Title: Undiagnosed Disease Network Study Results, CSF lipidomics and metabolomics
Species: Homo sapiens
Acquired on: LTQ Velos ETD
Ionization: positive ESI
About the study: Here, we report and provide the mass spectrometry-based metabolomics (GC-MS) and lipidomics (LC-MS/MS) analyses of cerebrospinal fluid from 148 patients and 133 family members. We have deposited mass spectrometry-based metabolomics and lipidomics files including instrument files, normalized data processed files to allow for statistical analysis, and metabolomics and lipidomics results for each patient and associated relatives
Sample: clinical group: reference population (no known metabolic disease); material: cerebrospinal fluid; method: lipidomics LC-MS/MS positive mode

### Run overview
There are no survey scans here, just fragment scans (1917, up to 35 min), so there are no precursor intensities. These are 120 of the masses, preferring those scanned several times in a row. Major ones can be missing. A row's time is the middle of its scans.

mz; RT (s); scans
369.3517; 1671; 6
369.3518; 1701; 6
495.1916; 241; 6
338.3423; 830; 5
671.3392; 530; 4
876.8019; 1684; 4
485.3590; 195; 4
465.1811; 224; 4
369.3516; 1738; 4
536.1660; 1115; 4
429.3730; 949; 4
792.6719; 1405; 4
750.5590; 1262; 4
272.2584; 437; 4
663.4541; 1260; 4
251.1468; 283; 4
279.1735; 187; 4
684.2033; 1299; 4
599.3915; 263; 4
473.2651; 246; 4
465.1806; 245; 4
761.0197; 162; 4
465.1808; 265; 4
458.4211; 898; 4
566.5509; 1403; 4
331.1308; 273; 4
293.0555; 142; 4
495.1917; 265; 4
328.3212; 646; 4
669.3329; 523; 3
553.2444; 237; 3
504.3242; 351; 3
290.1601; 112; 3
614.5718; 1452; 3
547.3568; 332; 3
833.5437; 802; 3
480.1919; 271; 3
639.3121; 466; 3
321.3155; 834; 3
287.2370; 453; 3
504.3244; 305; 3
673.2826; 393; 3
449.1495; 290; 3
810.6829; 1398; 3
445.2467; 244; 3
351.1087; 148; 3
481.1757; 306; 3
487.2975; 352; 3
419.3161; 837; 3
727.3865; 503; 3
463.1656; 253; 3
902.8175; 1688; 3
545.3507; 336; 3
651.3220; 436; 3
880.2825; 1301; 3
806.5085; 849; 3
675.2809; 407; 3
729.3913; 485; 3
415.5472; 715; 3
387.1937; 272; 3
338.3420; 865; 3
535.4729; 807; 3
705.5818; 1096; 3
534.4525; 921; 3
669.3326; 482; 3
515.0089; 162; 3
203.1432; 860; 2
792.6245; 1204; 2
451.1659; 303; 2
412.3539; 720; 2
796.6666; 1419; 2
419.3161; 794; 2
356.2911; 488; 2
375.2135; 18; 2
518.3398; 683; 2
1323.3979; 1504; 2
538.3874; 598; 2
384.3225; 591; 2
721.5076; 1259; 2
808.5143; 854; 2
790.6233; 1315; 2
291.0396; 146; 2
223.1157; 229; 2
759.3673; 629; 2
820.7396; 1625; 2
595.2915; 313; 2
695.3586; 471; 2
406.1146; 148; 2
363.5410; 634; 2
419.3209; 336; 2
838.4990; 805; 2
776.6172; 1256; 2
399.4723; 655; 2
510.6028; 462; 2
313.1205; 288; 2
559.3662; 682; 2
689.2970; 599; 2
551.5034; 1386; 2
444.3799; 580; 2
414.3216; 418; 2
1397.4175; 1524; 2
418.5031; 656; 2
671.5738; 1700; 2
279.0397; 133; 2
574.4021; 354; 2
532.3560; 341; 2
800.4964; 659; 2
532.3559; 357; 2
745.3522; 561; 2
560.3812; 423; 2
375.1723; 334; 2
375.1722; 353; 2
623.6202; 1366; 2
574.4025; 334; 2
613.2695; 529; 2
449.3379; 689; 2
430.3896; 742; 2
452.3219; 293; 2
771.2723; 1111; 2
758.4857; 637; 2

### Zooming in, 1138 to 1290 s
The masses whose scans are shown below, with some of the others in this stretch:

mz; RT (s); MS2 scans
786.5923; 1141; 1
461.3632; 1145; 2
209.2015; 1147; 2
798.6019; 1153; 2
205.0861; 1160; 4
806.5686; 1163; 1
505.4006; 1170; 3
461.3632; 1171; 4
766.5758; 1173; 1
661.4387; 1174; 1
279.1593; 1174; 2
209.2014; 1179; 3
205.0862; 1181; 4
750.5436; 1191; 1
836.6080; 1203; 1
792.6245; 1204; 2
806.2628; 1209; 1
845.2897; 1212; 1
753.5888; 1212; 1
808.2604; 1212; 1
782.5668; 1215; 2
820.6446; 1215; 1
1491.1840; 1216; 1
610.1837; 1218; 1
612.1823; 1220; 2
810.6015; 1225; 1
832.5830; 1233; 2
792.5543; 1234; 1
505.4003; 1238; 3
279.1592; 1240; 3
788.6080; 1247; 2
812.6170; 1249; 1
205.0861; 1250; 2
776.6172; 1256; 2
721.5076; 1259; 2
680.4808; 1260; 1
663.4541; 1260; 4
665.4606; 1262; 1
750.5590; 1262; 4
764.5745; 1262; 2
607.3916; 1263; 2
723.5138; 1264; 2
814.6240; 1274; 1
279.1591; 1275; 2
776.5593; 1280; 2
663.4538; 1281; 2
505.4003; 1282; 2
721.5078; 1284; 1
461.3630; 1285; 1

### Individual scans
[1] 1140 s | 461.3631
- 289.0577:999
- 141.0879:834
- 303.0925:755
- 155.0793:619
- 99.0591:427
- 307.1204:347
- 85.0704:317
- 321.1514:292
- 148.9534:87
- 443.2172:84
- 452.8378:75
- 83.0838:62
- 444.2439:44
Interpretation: Ion formula C29H49O4+; adduct and structure open. This scan alone may not settle the call. Some main peaks are unassigned, so the spectrum may be mixed.

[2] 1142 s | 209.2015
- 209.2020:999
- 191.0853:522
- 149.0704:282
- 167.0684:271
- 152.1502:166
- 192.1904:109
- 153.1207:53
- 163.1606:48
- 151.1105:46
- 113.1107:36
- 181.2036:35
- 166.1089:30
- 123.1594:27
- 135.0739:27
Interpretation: Ion formula C13H25N2+; adduct and structure open. This scan alone may not settle the call.

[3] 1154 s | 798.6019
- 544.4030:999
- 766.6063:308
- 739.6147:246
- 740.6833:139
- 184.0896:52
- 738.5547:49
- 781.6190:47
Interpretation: Ion formula C45H85NO8P+; adduct and structure open. This scan alone may not settle the call.

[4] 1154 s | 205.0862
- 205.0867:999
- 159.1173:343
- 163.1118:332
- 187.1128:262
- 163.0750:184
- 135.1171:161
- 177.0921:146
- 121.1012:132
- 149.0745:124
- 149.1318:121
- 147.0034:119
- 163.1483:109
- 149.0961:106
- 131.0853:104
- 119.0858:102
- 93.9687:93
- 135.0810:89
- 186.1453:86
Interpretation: Ion formula C12H13O3+; adduct and structure open. This scan alone may not settle the call.

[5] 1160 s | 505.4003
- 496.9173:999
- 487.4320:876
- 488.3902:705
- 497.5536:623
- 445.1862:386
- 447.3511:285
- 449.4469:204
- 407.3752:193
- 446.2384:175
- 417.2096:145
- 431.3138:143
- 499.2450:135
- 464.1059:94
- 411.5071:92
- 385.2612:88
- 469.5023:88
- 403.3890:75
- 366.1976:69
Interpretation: Ion formula probably C30H53N2O4+. This scan alone may not settle the call.

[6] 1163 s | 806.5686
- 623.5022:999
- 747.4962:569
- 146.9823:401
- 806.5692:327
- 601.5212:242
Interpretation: Likely the lipid PC 36:3 (C44H82NO8P, [M+Na]+).
Peaks: 806.5692 C44H82NNaO8P+ precursor; 747.4962 C41H73NaO8P+ loss of C3H9N; 601.5212 C39H69O4+; 146.9823 C2H5NaO4P+

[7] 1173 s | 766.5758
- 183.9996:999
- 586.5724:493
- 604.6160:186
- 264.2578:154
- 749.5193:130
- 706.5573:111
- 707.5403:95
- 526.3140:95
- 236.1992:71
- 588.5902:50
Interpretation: Ion formula probably C44H81NO7P+. This scan alone may not settle the call.

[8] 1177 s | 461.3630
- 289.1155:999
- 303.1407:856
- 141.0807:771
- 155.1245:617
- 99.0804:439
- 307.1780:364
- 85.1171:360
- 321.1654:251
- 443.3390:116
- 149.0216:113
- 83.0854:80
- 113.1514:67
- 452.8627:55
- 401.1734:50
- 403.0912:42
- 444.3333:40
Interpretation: Ion formula probably C29H49O4+. This scan alone may not settle the call. Some main peaks are unassigned, so the spectrum may be mixed.

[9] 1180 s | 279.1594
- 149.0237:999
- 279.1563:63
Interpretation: Ion C16H23O4+, likely [M+H]+ of C16H22O4; structure open. Class: Benzene and substituted derivatives.
Candidates for C16H22O4 [M+H]+, with the chance of each: Dibutyl phthalate, CCCCOC(=O)c1ccccc1C(=O)OCCCC 0.30; Diisobutyl phthalate, CC(C)COC(=O)c1ccccc1C(=O)OCC(C)C 0.06; Octyl hydrogen phthalate, CCCCCCCCOC(=O)c1ccccc1C(=O)O 0.06; something else 0.58
Peaks: 279.1563 C16H23O4+ precursor; 149.0237 C8H5O3+

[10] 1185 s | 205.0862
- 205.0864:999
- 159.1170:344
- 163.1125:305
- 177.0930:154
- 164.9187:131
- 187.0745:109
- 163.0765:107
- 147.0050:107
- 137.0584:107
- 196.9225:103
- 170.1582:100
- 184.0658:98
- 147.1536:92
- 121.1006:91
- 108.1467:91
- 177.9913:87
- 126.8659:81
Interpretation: Ion formula C12H13O3+; adduct and structure open. This scan alone may not settle the call.

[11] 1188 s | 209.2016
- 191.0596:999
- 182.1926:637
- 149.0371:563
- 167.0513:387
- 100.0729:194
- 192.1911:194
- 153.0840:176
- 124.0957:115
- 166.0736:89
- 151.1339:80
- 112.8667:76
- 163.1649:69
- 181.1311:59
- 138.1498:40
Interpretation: Ion formula C13H25N2+; adduct and structure open. This scan alone may not settle the call.

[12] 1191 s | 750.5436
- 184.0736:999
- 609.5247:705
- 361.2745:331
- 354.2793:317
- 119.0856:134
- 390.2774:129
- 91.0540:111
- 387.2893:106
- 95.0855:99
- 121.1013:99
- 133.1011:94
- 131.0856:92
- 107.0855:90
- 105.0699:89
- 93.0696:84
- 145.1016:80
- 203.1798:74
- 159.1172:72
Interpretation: Ion formula C43H77NO7P+; adduct and structure open. Class: Glycerophospholipids.
Peaks: 609.5247 C41H69O3+; 390.2774 C20H41NO4P+; 387.2893 C25H39O3+; 361.2745 C23H37O3+; 354.2793 C24H36NO+; 203.1798 C15H23+; 184.0736 C5H15NO4P+; 159.1172 C12H15+; 145.1016 C11H13+; 133.1011 C10H13+; 131.0856 C10H11+; 121.1013 C9H13+; 119.0856 C9H11+; 107.0855 C8H11+; 105.0699 C8H9+; 95.0855 C7H11+; 93.0696 C7H9+; 91.0540 C7H7+

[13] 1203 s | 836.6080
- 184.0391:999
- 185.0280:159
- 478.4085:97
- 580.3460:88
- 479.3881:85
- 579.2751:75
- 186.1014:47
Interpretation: Ion formula probably C44H86NO13+. This scan alone may not settle the call.
Peaks: 184.0391 C11H6NO2+

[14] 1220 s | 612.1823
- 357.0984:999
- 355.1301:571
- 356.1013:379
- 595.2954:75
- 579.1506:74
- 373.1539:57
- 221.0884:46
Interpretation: Likely siloxane background ion. This scan alone may not settle the call.

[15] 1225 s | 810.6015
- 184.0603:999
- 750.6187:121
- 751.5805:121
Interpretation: Lipid PC 38:4 (C46H84NO8P, [M+H]+); chains and positions are not fixed.
Peaks: 184.0603 C8H10NO4+

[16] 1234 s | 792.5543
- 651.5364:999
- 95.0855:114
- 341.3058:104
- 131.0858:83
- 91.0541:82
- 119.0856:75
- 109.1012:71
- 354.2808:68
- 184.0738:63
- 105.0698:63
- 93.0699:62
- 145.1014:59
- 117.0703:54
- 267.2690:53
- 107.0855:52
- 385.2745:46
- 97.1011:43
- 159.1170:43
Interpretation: Ion formula C45H79NO8P+; adduct and structure open. Class: Glycerophospholipids.
Peaks: 651.5364 C43H71O4+; 385.2745 C25H37O3+; 354.2808 C24H36NO+; 341.3058 C21H41O3+; 267.2690 C18H35O+; 184.0738 C5H15NO4P+; 159.1170 C12H15+; 145.1014 C11H13+; 131.0858 C10H11+; 119.0856 C9H11+; 117.0703 C9H9+; 109.1012 C8H13+; 107.0855 C8H11+; 105.0698 C8H9+; 97.1011 C7H13+; 95.0855 C7H11+; 93.0699 C7H9+; 91.0541 C7H7+

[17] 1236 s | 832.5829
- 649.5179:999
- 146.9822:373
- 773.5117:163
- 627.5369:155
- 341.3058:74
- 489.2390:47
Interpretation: Tentatively the lipid PC 38:4 (C46H84NO8P, [M+Na]+).
Peaks: 773.5117 C43H75NaO8P+ loss of C3H9N; 627.5369 C41H71O4+; 489.2390 C25H39NaO6P+; 341.3058 C21H41O3+; 146.9822 C2H5NaO4P+

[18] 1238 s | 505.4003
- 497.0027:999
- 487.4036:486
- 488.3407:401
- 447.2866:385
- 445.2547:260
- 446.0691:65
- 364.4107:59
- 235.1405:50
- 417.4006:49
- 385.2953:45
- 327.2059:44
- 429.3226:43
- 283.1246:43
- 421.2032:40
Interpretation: Ion formula probably C30H53N2O4+. This scan alone may not settle the call. Some main peaks are unassigned, so the spectrum may be mixed.

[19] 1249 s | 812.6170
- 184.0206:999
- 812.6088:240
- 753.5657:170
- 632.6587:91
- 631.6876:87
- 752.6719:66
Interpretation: Ion formula C46H87NO8P+; adduct and structure open. This scan alone may not settle the call.

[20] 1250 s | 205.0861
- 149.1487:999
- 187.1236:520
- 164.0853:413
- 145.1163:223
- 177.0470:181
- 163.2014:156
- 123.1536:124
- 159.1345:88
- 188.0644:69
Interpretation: Ion formula probably C12H13O3+. This scan alone may not settle the call. Some main peaks are unassigned, so the spectrum may be mixed.

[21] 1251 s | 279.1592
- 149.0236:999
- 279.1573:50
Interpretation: [M+H]+ of C16H22O4; a weak lead is Dibutyl phthalate, CCCCOC(=O)c1ccccc1C(=O)OCCCC or something close to it. Class: Benzene and substituted derivatives.
Peaks: 279.1573 C16H23O4+ precursor; 149.0236 C8H5O3+

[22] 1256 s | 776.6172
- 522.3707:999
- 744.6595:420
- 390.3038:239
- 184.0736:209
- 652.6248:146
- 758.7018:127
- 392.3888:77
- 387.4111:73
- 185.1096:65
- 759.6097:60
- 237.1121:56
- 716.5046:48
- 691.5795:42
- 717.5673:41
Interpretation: Tentatively the lipid PC 35:0 (C43H86NO8P, [M+H]+).
Peaks: 652.6248 C41H82NO4+; 392.3888 C26H50NO+; 237.1121 C13H17O4+; 184.0736 C5H15NO4P+

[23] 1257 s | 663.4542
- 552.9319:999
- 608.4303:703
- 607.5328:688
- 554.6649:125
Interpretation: Ion formula C42H64O4P+; adduct and structure open. This scan alone may not settle the call. Some main peaks are unassigned, so the spectrum may be mixed.

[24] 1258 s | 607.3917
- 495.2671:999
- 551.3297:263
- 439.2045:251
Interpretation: Ion C38H56O4P+, likely [M+H]+ of C38H55O4P; structure open. Class: Organic phosphoric acids and derivatives.
Candidates for C38H55O4P [M+H]+, with the chance of each: CC(C)(C)c1ccc(OP(=O)(Oc2ccc(C(C)(C)C)cc2C(C)(C)C)Oc2ccc(C(C)(C)C)cc2C(C)(C)C)cc1 (in silico) 0.16; (2-tert-butylphenyl) bis(2,4-ditert-butylphenyl) phosphate, CC(C)(C)c1ccc(OP(=O)(Oc2ccccc2C(C)(C)C)Oc2ccc(C(C)(C)C)cc2C(C)(C)C)c(C(C)(C)C)c1 0.04; something else 0.80
Peaks: 551.3297 C34H48O4P+ loss of C4H8; 495.2671 C30H40O4P+; 439.2045 C26H32O4P+

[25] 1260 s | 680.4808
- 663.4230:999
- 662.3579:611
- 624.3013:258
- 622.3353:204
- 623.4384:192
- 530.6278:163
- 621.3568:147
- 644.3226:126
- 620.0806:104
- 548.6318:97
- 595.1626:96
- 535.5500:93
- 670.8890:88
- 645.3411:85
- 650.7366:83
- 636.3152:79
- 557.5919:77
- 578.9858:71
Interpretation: Ion formula probably C42H67NO4P+. Another ion of the same compound would help confirm this.

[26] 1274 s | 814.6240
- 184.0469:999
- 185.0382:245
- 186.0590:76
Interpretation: Ion formula probably C46H87NO8P+. The selected precursor is its M+2 isotope peak.

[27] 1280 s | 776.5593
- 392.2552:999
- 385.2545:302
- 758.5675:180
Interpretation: Tentatively the lipid PE 40:5 (C45H80NO8P, [M+H-H2O]+).
Peaks: 392.2552 C19H39NO5P+; 385.2545 C28H33O+

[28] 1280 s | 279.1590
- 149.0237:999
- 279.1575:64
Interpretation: Ion C16H23O4+, likely [M+H]+ of C16H22O4; structure open. Class: Benzene and substituted derivatives.
Peaks: 279.1575 C16H23O4+ precursor; 149.0237 C8H5O3+

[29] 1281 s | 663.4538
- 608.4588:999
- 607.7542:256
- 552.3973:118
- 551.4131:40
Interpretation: Ion formula C42H64O4P+; adduct and structure open. This scan alone may not settle the call. Some main peaks are unassigned, so the spectrum may be mixed.

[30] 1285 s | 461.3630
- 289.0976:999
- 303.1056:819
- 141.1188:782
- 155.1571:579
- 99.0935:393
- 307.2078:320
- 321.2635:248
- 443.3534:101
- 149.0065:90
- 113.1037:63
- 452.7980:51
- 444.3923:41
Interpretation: Ion formula C29H49O4+; adduct and structure open. This scan alone may not settle the call. Some main peaks are unassigned, so the spectrum may be mixed.

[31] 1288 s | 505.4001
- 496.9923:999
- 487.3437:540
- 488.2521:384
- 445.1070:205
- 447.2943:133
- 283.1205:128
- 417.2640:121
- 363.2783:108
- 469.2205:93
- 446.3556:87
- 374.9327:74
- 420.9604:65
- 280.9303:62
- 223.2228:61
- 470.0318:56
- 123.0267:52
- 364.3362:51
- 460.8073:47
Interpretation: Ion formula probably C30H53N2O4+. This scan alone may not settle the call. Some main peaks are unassigned, so the spectrum may be mixed.

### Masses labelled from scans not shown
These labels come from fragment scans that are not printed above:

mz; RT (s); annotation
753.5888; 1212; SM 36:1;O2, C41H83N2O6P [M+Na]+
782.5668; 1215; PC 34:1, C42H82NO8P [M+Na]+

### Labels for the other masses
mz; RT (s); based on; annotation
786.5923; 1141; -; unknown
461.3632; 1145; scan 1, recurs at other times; probably C29H49O4+ (the spectrum may be mixed) (perhaps background, or a peak's tail)
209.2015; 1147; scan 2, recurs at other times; probably C13H25N2+ (perhaps background, or a peak's tail)
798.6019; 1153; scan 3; probably C45H85NO8P+
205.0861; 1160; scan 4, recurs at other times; probably C12H13O3+ (perhaps background, or a peak's tail)
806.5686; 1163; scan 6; likely PC 36:3, C44H82NO8P [M+Na]+
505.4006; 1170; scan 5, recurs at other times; tentatively C30H53N2O4+ (perhaps background, or a peak's tail)
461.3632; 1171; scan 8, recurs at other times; tentatively C29H49O4+ (the spectrum may be mixed) (perhaps background, or a peak's tail)
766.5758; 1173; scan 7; tentatively C44H81NO7P+
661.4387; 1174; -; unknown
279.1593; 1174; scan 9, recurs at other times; probably C16H22O4 [M+H]+ (perhaps background, or a peak's tail)
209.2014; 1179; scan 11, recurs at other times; probably C13H25N2+ (perhaps background, or a peak's tail)
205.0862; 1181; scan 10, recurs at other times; probably C12H13O3+ (perhaps background, or a peak's tail)
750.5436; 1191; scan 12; C43H77NO7P+
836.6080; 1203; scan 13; tentatively C44H86NO13+
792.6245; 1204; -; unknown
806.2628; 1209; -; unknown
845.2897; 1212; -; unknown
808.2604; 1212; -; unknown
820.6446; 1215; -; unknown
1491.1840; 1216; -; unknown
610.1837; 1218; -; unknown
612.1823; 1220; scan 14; probably a siloxane background ion
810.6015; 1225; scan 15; PC 38:4, C46H84NO8P [M+H]+
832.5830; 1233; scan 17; tentatively PC 38:4, C46H84NO8P [M+Na]+
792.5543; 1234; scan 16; C45H79NO8P+
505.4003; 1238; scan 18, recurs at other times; tentatively C30H53N2O4+ (the spectrum may be mixed) (perhaps background, or a peak's tail)
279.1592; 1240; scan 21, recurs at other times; tentatively Dibutyl phthalate or an isomer, C16H22O4 [M+H]+, usually a lab contaminant (perhaps background, or a peak's tail)
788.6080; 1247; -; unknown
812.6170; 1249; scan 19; probably C46H87NO8P+
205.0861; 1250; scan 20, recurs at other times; tentatively C12H13O3+ (the spectrum may be mixed) (perhaps background, or a peak's tail)
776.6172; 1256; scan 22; tentatively PC 35:0, C43H86NO8P [M+H]+
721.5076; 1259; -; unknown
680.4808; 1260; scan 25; tentatively C42H67NO4P+
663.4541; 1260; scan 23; probably C42H64O4P+ (the spectrum may be mixed)
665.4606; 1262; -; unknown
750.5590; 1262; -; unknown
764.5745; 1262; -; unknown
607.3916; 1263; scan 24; probably C38H55O4P [M+H]+
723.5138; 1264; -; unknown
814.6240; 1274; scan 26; perhaps an isotope peak of C46H87NO8P+
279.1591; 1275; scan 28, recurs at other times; probably C16H22O4 [M+H]+ (perhaps background, or a peak's tail)
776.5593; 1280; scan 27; tentatively PE 40:5, C45H80NO8P [M+H-H2O]+
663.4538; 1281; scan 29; probably C42H64O4P+ (the spectrum may be mixed)
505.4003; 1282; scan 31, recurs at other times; tentatively C30H53N2O4+ (the spectrum may be mixed) (perhaps background, or a peak's tail)
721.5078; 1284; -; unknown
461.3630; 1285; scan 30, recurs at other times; probably C29H49O4+ (the spectrum may be mixed) (perhaps background, or a peak's tail)